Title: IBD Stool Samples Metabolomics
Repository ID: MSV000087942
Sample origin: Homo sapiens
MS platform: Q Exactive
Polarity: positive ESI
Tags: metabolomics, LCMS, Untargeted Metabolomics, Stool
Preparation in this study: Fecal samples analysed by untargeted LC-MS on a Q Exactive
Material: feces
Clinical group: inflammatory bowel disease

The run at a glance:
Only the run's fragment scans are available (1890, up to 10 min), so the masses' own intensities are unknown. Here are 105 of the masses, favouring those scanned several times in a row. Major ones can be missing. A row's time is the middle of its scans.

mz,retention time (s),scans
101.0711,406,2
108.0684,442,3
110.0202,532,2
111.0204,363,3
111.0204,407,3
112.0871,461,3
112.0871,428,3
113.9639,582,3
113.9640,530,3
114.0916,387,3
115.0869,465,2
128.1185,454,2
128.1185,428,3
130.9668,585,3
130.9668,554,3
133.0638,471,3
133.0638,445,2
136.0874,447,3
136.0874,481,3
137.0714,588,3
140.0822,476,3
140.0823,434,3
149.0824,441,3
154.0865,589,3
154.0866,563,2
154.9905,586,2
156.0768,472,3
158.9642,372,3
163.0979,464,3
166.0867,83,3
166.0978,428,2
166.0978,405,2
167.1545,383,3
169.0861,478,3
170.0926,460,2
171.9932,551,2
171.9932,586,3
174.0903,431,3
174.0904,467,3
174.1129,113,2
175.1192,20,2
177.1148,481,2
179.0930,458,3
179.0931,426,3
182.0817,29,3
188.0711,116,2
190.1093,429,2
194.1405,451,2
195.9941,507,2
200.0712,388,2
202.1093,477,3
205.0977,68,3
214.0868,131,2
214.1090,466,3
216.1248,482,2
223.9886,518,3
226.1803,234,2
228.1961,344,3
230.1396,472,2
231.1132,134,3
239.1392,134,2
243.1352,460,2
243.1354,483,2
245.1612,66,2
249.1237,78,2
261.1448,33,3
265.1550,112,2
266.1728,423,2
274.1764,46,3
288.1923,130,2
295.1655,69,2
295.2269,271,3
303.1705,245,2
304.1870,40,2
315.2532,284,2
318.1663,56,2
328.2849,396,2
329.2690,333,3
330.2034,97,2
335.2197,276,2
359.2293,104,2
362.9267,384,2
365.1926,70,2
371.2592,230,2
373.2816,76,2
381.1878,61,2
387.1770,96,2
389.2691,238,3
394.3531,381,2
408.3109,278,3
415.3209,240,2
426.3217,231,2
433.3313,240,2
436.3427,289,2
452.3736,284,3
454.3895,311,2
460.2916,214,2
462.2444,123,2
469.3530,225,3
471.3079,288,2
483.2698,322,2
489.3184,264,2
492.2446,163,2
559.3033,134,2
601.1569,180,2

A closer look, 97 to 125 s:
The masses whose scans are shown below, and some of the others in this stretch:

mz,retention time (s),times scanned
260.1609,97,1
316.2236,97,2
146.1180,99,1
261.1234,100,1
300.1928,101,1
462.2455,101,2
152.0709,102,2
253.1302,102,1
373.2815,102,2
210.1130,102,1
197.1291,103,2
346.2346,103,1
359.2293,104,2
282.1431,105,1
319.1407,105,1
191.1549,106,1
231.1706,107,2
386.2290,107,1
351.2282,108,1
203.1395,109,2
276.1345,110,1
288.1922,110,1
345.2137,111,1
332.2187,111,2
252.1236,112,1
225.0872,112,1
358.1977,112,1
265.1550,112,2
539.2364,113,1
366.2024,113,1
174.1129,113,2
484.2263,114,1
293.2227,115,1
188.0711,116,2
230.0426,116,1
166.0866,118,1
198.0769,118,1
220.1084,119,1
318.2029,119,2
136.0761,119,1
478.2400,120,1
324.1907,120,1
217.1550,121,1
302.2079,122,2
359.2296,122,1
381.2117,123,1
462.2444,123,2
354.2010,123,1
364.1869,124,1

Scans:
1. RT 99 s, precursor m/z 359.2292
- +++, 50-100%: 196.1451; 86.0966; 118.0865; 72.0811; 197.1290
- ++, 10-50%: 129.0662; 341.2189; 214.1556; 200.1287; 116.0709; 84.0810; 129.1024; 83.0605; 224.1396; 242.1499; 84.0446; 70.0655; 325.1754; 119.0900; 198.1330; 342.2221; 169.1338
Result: Likely formula C16H30N4O5 ([M+H]+, ion C16H31N4O5+).
Possible structures for C16H30N4O5 [M+H]+ (probability): Gln-Leu-Val, CC(C)CC(NC(=O)C(N)CCC(N)=O)C(=O)NC(C(=O)O)C(C)C (12%); Gln-Ile-Val, CCC(C)C(NC(=O)C(N)CCC(N)=O)C(=O)NC(C(=O)O)C(C)C (8%); not listed (80%)
Fragment ions: 70.0655 C4H8N+; 72.0811 C4H10N+; 83.0605 C4H7N2+; 84.0446 C4H6NO+; 84.0810 C5H10N+; 86.0966 C5H12N+; 116.0709 C5H10NO2+; 118.0865 C5H12NO2+; 129.0662 C5H9N2O2+; 129.1024 C6H13N2O+; 169.1338 C9H17N2O+; 196.1451 C10H18N3O+; 197.1290 C10H17N2O2+; 200.1287 C10H18NO3+; 214.1556 C10H20N3O2+; 224.1396 C11H18N3O2+; 242.1499 C11H20N3O3+; 341.2189 C16H29N4O4+ loss of H2O

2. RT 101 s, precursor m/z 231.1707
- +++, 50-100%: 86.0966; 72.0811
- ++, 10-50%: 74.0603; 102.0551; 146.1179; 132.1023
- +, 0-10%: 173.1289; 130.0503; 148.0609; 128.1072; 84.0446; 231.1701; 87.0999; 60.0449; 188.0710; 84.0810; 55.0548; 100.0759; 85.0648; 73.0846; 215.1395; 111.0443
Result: Likely formula C11H22N2O3 ([M+H]+, ion C11H23N2O3+). Likely class: Carboxylic acids and derivatives.
Fragment ions: 55.0548 C4H7+; 60.0449 C2H6NO+; 72.0811 C4H10N+; 74.0603 C3H8NO+; 84.0446 C4H6NO+; 84.0810 C5H10N+; 85.0648 C5H9O+; 86.0966 C5H12N+; 100.0759 C5H10NO+; 102.0551 C4H8NO2+; 128.1072 C7H14NO+; 130.0503 C5H8NO3+; 132.1023 C6H14NO2+ loss of C5H9NO; 146.1179 C7H16NO2+ loss of C4H7NO; 173.1289 C8H17N2O2+ loss of C3H6O; 231.1701 C11H23N2O3+ precursor

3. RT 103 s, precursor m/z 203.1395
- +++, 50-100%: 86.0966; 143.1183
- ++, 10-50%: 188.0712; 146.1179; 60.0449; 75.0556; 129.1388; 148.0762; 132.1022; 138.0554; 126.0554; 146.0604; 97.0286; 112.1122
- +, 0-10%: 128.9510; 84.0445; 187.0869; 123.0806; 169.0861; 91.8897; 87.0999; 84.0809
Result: Likely formula C9H18N2O3 ([M+H]+, ion C9H19N2O3+). Likely class: Carboxylic acids and derivatives.
Possible structures for C9H18N2O3 [M+H]+ (probability): methyl (2S)-2-[(2-aminoacetyl)amino]-4-methylpentanoate, COC(=O)C(CC(C)C)NC(=O)CN (13%); methyl (2S,3S)-2-[(2-aminoacetyl)amino]-3-methylpentanoate, CCC(C)C(NC(=O)CN)C(=O)OC (6%); not listed (81%)
Fragment ions: 60.0449 C2H6NO+; 75.0556 C2H7N2O+; 84.0445 C4H6NO+; 84.0809 C5H10N+; 86.0966 C5H12N+; 97.0286 C5H5O2+; 112.1122 C7H14N+ loss of C2H5NO3; 123.0806 C8H11O+; 126.0554 C6H8NO2+; 129.1388 C7H17N2+ loss of C2H2O3; 132.1022 C6H14NO2+ loss of C3H5NO; 143.1183 C7H15N2O+ loss of C2H4O2; 146.1179 C7H16NO2+ loss of C2H3NO

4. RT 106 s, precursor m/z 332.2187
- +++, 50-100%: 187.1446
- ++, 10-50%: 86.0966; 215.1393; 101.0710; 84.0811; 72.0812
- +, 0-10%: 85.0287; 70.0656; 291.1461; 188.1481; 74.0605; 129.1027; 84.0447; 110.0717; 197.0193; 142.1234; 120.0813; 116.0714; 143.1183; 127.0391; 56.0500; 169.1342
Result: Likely formula C15H29N3O5 ([M+H]+, ion C15H30N3O5+). Likely class: Carboxylic acids and derivatives.
Possible structures for C15H29N3O5 [M+H]+ (probability): Thr-Leu-Val, CC(C)CC(NC(=O)C(N)C(C)O)C(=O)NC(C(=O)O)C(C)C (16%); Thr-Ile-Val, CCC(C)C(NC(=O)C(N)C(C)O)C(=O)NC(C(=O)O)C(C)C (11%); not listed (73%)
Fragment ions: 56.0500 C3H6N+; 70.0656 C4H8N+; 72.0812 C4H10N+; 74.0605 C3H8NO+; 84.0447 C4H6NO+; 84.0811 C5H10N+; 85.0287 C4H5O2+; 86.0966 C5H12N+; 101.0710 C4H9N2O+; 110.0717 C5H8N3+; 116.0714 C5H10NO2+; 120.0813 C8H10N+; 127.0391 C6H7O3+; 129.1027 C6H13N2O+; 142.1234 C8H16NO+; 143.1183 C7H15N2O+; 187.1446 C9H19N2O2+; 215.1393 C10H19N2O3+

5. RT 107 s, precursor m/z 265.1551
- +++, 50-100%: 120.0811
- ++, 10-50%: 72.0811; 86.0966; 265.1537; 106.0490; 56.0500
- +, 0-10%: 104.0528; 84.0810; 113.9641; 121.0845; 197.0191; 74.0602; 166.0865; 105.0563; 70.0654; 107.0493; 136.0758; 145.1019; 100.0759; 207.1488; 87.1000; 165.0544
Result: Ion formula C14H21N2O3+; adduct and structure open. Likely class: Carboxylic acids and derivatives.
Fragment ions: 56.0500 C3H6N+; 72.0811 C4H10N+; 74.0602 C3H8NO+; 84.0810 C5H10N+; 86.0966 C5H12N+; 120.0811 C8H10N+; 166.0865 C9H12NO2+ loss of C5H9NO; 265.1537 C14H21N2O3+ precursor

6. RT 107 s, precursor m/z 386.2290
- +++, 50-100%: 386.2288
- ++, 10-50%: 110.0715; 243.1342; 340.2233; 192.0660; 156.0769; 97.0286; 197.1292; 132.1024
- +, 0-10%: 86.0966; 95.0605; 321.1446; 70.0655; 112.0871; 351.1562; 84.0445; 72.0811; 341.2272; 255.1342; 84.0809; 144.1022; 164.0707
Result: Likely formula C18H31N3O6 ([M+H]+, ion C18H32N3O6+).
Fragment ions: 70.0655 C4H8N+; 72.0811 C4H10N+; 84.0445 C4H6NO+; 84.0809 C5H10N+; 86.0966 C5H12N+; 95.0605 C5H7N2+; 97.0286 C5H5O2+; 110.0715 C5H8N3+; 112.0871 C5H10N3+; 132.1024 C6H14NO2+; 144.1022 C7H14NO2+; 156.0769 C6H10N3O2+; 164.0707 C9H10NO2+; 192.0660 C10H10NO3+; 197.1292 C10H17N2O2+; 243.1342 C11H19N2O4+; 255.1342 C12H19N2O4+; 340.2233 C17H30N3O4+ loss of CH2O2; 386.2288 C18H32N3O6+ precursor

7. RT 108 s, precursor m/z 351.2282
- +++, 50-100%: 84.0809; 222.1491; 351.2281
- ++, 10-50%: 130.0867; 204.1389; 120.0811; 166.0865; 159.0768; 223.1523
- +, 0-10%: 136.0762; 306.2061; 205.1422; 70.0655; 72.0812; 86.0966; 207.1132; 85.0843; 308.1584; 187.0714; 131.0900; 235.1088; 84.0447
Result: Best ion formula, uncertain: C19H31N2O4+. A better scan would help confirm this.
Fragment ions: 70.0655 C4H8N+; 72.0812 C4H10N+; 84.0809 C5H10N+; 86.0966 C5H12N+; 120.0811 C8H10N+; 130.0867 C6H12NO2+; 136.0762 C8H10NO+; 159.0768 C6H11N2O3+; 166.0865 C9H12NO2+; 187.0714 C7H11N2O4+; 204.1389 C13H18NO+; 207.1132 C11H15N2O2+; 222.1491 C13H20NO2+; 306.2061 C18H28NO3+ loss of CH3NO; 351.2281 C19H31N2O4+ precursor

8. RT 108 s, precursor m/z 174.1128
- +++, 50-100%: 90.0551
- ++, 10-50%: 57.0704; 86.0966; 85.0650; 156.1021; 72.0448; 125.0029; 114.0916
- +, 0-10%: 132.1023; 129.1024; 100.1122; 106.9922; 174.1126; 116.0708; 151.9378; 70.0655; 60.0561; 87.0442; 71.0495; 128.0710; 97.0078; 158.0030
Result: Likely formula C8H15NO3 ([M+H]+, ion C8H16NO3+). Likely class: Carboxylic acids and derivatives.
Fragment ions: 57.0704 C4H9+; 70.0655 C4H8N+; 71.0495 C4H7O+; 72.0448 C3H6NO+; 85.0650 C5H9O+ loss of C3H7NO2; 86.0966 C5H12N+ loss of C3H4O3; 87.0442 C4H7O2+ loss of C4H9NO; 90.0551 C3H8NO2+ loss of C5H8O; 100.1122 C6H14N+ loss of C2H2O3; 114.0916 C6H12NO+ loss of C2H4O2; 116.0708 C5H10NO2+ loss of C3H6O; 132.1023 C6H14NO2+ loss of C2H2O; 156.1021 C8H14NO2+ loss of H2O; 174.1126 C8H16NO3+ precursor

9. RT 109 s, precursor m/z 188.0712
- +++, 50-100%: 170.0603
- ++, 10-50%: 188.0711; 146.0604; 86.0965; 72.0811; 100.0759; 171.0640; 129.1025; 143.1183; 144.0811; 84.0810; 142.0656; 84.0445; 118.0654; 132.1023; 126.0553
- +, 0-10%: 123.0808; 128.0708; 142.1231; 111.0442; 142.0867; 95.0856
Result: Ion formula C11H10NO2+; adduct and structure open.
Fragment ions: 84.0445 C4H6NO+; 111.0442 C6H7O2+ loss of C5H3N; 118.0654 C8H8N+ loss of C3H2O2; 142.0656 C10H8N+ loss of CH2O2; 144.0811 C10H10N+ loss of CO2; 146.0604 C9H8NO+ loss of C2H2O; 170.0603 C11H8NO+ loss of H2O; 188.0711 C11H10NO2+ precursor

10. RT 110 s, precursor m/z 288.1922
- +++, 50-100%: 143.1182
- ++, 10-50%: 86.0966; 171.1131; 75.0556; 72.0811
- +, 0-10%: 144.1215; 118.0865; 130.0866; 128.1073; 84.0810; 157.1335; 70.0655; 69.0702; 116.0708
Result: Likely formula C13H25N3O4 ([M+H]+, ion C13H26N3O4+).
Possible structures for C13H25N3O4 [M+H]+ (probability): Gly-Ile-Val, CCC(C)C(NC(=O)CN)C(=O)NC(C(=O)O)C(C)C (23%); Gly-Leu-Val, CC(C)CC(NC(=O)CN)C(=O)NC(C(=O)O)C(C)C (7%); not listed (70%)
Fragment ions: 72.0811 C4H10N+; 75.0556 C2H7N2O+; 86.0966 C5H12N+; 118.0865 C5H12NO2+; 130.0866 C6H12NO2+; 143.1182 C7H15N2O+; 171.1131 C8H15N2O2+

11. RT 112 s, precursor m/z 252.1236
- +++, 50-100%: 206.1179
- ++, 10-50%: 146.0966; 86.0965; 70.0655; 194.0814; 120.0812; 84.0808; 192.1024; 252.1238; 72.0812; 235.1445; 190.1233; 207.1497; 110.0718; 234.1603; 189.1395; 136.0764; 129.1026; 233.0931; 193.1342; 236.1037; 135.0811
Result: Likely formula C13H17NO4 ([M+H]+, ion C13H18NO4+).
Possible structures for C13H17NO4 [M+H]+ (probability): 1-methyl hydrogen 3-phenyl-2(s),2'(s)-iminodipropionate, COC(=O)C(Cc1ccccc1)NC(C)C(=O)O (18%); 3-methyl-2-[(2-phenoxyacetyl)amino]butanoic acid, CC(C)C(NC(=O)COc1ccccc1)C(=O)O (14%); 2-(3-phenylpropylamino)butanedioic acid, O=C(O)CC(NCCCc1ccccc1)C(=O)O (5%); not listed (63%)
Fragment ions: 70.0655 C4H8N+; 72.0812 C4H10N+; 84.0808 C5H10N+; 86.0965 C5H12N+; 120.0812 C8H10N+; 135.0811 C9H11O+; 136.0764 C8H10NO+; 146.0966 C10H12N+; 190.1233 C12H16NO+ loss of CH2O3; 192.1024 C11H14NO2+ loss of C2H4O2; 194.0814 C10H12NO3+ loss of C3H6O; 206.1179 C12H16NO2+ loss of CH2O2; 252.1238 C13H18NO4+ precursor

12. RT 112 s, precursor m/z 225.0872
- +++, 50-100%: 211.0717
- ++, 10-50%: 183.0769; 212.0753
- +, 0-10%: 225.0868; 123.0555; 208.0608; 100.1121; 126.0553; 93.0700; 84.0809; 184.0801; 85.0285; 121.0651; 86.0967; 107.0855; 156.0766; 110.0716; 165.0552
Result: Likely formula C10H12N2O4 ([M+H]+, ion C10H13N2O4+).
Fragment ions: 123.0555 C6H7N2O+; 183.0769 C8H11N2O3+ loss of C2H2O; 208.0608 C10H10NO4+ loss of NH3; 211.0717 C9H11N2O4+ loss of CH2; 225.0868 C10H13N2O4+ precursor

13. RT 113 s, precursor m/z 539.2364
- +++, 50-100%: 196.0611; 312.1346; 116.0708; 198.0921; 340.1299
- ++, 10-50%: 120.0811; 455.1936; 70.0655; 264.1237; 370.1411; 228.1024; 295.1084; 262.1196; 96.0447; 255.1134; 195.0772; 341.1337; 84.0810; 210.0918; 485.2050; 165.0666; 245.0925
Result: Precursor loses 3 H2O to 485.2050. By mass alone: 120.0811 C8H10N+, 116.0708 C5H10NO2+, 96.0447 C5H6NO+, 84.0810 C5H10N+, 70.0655 C4H8N+. Often a marker: 120.0811 (phenylalanine immonium), 70.0655 (proline immonium); isomers are possible. Formula: undetermined. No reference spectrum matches.

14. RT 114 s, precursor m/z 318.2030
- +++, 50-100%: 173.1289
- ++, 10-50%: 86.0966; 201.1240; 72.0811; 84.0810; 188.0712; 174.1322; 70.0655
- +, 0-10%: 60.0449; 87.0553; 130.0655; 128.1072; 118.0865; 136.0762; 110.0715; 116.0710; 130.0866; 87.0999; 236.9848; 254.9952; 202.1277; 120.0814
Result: Likely formula C14H27N3O5 ([M+H]+, ion C14H28N3O5+). Likely class: Carboxylic acids and derivatives.
Possible structures for C14H27N3O5 [M+H]+ (probability): Ser-Ile-Val, CCC(C)C(NC(=O)C(N)CO)C(=O)NC(C(=O)O)C(C)C (35%); Ser-Leu-Val, CC(C)CC(NC(=O)C(N)CO)C(=O)NC(C(=O)O)C(C)C (11%); not listed (54%)
Fragment ions: 60.0449 C2H6NO+; 70.0655 C4H8N+; 72.0811 C4H10N+; 84.0810 C5H10N+; 86.0966 C5H12N+; 87.0553 C3H7N2O+; 110.0715 C5H8N3+; 116.0710 C5H10NO2+; 118.0865 C5H12NO2+; 128.1072 C7H14NO+; 130.0655 C9H8N+; 136.0762 C8H10NO+; 173.1289 C8H17N2O2+; 201.1240 C9H17N2O3+

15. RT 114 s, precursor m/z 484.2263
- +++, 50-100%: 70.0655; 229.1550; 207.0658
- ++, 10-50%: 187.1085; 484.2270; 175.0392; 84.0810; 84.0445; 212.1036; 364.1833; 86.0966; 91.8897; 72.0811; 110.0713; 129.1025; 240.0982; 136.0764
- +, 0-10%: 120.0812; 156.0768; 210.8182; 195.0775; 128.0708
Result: Likely formula C20H35N3O9 ([M+Na]+, ion C20H35N3NaO9+). Another ion of the same compound would help confirm this.
Fragment ions: 70.0655 C4H8N+; 72.0811 C4H10N+; 84.0445 C4H6NO+; 84.0810 C5H10N+; 86.0966 C5H12N+; 110.0713 C5H8N3+; 120.0812 C8H10N+; 128.0708 C6H10NO2+; 129.1025 C6H13N2O+; 136.0764 C8H10NO+; 156.0768 C6H10N3O2+; 175.0392 C10H7O3+; 187.1085 C8H15N2O3+; 207.0658 C11H11O4+; 212.1036 C9H14N3O3+; 229.1550 C11H21N2O3+; 240.0982 C10H14N3O4+; 484.2270 C20H35N3NaO9+ precursor

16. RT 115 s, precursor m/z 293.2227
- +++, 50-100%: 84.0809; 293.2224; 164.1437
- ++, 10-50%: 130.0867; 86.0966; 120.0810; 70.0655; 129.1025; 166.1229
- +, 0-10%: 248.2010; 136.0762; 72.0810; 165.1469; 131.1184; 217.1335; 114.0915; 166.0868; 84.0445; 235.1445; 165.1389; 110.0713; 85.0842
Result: Ion formula C17H29N2O2+; adduct and structure open. Likely class: Carboxylic acids and derivatives.
Fragment ions: 70.0655 C4H8N+; 72.0810 C4H10N+; 84.0445 C4H6NO+; 84.0809 C5H10N+; 86.0966 C5H12N+; 114.0915 C6H12NO+; 120.0810 C8H10N+; 129.1025 C6H13N2O+; 130.0867 C6H12NO2+; 131.1184 C6H15N2O+; 136.0762 C8H10NO+; 164.1437 C11H18N+; 166.0868 C9H12NO2+; 166.1229 C10H16NO+; 235.1445 C13H19N2O2+ loss of C4H10; 248.2010 C16H26NO+ loss of CH3NO; 293.2224 C17H29N2O2+ precursor

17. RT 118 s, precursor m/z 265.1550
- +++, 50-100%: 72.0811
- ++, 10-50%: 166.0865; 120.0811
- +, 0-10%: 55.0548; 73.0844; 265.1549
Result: C14H20N2O3, seen as [M+H]+. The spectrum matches Valylphenylalanine, CC(C)C(N)C(=O)NC(Cc1ccccc1)C(=O)O (MSI level 2). Class: Organic acids and derivatives > Carboxylic acids and derivatives.
Fragment ions: 55.0548 C4H7+; 72.0811 C4H10N+ valine immonium; 120.0811 C8H10N+ phenylalanine immonium; 166.0865 C9H12NO2+ loss of C5H9NO; 265.1549 C14H21N2O3+ precursor

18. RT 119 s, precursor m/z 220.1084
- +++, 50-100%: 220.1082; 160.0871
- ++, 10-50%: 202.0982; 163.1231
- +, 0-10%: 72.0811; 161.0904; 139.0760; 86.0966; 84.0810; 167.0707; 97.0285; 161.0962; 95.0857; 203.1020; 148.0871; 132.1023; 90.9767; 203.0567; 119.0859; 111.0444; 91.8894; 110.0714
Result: Likely formula C11H13N3O2 ([M+H]+, ion C11H14N3O2+).
Fragment ions: 72.0811 C4H10N+; 84.0810 C5H10N+; 139.0760 C8H11O2+ loss of C3H3N3; 160.0871 C9H10N3+ loss of C2H4O2; 202.0982 C11H12N3O+ loss of H2O; 220.1082 C11H14N3O2+ precursor

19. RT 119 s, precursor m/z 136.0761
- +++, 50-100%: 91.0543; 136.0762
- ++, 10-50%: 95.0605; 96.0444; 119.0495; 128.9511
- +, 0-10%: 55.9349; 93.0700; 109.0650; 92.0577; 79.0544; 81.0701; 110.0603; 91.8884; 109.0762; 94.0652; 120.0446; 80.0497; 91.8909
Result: Ion formula C8H10NO+; adduct and structure open.
Fragment ions: 79.0544 C6H7+ loss of C2H3NO; 81.0701 C6H9+ loss of C2HNO; 91.0543 C7H7+ loss of CH3NO; 93.0700 C7H9+ loss of HNCO; 96.0444 C5H6NO+ loss of C3H4; 109.0650 C7H9O+ loss of HCN; 110.0603 C6H8NO+ loss of C2H2; 119.0495 C8H7O+ loss of NH3; 136.0762 C8H10NO+ precursor

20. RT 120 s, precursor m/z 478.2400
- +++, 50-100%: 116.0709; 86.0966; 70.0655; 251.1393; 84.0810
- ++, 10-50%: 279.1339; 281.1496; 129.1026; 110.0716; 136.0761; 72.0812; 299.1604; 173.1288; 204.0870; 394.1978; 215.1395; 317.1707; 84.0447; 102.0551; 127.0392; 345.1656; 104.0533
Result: By mass alone: 173.1288 C8H17N2O2+, 136.0761 C8H10NO+, 129.1026 C6H13N2O+, 127.0392 C6H7O3+, 116.0709 C5H10NO2+, 110.0716 C5H8N3+, 102.0551 C4H8NO2+, 86.0966 C5H12N+, 84.0810 C5H10N+, 84.0447 C4H6NO+, 72.0812 C4H10N+, 70.0655 C4H8N+. Often a marker: 136.0761 (tyrosine immonium), 110.0716 (histidine immonium), 86.0966 (leucine or isoleucine immonium); isomers are possible. Ranked ion formulas (unconfirmed): C20H36N3O10+, score 0.33. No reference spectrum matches.

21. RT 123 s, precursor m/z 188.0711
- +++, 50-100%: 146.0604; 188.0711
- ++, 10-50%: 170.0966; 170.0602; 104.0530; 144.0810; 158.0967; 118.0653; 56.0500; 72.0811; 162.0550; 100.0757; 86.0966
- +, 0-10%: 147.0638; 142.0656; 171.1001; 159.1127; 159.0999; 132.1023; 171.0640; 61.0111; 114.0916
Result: Ion formula C11H10NO2+; adduct and structure open. Possibly formed in the source.
Fragment ions: 56.0500 C3H6N+; 118.0653 C8H8N+ loss of C3H2O2; 142.0656 C10H8N+ loss of CH2O2; 144.0810 C10H10N+ loss of CO2; 146.0604 C9H8NO+ loss of C2H2O; 162.0550 C9H8NO2+ loss of C2H2; 170.0602 C11H8NO+ loss of H2O; 188.0711 C11H10NO2+ precursor

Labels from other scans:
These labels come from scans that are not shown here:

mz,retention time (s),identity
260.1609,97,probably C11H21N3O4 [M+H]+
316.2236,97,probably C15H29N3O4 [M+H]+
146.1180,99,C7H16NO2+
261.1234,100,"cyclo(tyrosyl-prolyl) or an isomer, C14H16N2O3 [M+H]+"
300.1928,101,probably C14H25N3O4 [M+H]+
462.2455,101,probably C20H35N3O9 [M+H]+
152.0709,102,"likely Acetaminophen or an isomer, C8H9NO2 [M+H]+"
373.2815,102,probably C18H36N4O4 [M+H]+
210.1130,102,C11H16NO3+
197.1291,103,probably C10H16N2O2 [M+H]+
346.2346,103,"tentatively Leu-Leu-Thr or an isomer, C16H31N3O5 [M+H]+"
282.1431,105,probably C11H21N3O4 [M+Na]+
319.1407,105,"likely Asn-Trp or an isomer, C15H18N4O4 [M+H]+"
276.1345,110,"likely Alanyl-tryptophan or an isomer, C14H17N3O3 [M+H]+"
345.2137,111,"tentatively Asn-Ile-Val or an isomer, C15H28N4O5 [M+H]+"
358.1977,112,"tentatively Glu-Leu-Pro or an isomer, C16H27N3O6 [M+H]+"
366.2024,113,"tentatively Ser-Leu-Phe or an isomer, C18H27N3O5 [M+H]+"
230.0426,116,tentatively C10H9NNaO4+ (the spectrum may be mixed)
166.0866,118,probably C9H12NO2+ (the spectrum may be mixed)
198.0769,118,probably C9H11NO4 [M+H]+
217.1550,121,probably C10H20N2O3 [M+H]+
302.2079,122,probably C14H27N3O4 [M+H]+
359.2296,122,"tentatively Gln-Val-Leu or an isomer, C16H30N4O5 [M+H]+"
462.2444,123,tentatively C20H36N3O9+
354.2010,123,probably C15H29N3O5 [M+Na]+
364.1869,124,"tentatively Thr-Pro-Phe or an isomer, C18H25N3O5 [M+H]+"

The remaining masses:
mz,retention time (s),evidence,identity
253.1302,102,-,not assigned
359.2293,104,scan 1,probably C16H30N4O5 [M+H]+
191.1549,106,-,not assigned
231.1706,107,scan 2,probably C11H22N2O3 [M+H]+
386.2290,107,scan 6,probably C18H31N3O6 [M+H]+
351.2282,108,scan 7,tentatively C19H31N2O4+
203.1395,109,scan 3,probably C9H18N2O3 [M+H]+
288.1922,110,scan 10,probably C13H25N3O4 [M+H]+
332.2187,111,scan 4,probably C15H29N3O5 [M+H]+
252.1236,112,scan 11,probably C13H17NO4 [M+H]+
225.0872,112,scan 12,probably C10H12N2O4 [M+H]+
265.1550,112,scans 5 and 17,"putatively Valylphenylalanine, C14H20N2O3 [M+H]+"
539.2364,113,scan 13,not assigned
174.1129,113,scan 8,probably C8H15NO3 [M+H]+
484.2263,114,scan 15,probably C20H35N3O9 [M+Na]+
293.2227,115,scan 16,C17H29N2O2+
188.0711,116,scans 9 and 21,C11H10NO2+
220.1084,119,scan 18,probably C11H13N3O2 [M+H]+
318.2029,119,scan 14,probably C14H27N3O5 [M+H]+
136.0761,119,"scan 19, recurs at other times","C8H10NO+ (perhaps background, or a peak's tail)"
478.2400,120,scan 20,not assigned
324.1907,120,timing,probably [M+Na]+ of the molecule that gives 302.2079 (C14H27N3O4)
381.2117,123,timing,probably [M+Na]+ of the molecule that gives 359.2296 (tentatively Gln-Val-Leu or an isomer)

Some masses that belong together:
- At 122 s, 2 masses probably come from one molecule, C14H27N3O4: 302.2079 [M+H]+ and 324.1907 [M+Na]+.
- At 122 s, 2 masses probably come from one molecule, tentatively Gln-Val-Leu or an isomer (C16H30N4O5): 359.2296 [M+H]+ and 381.2117 [M+Na]+.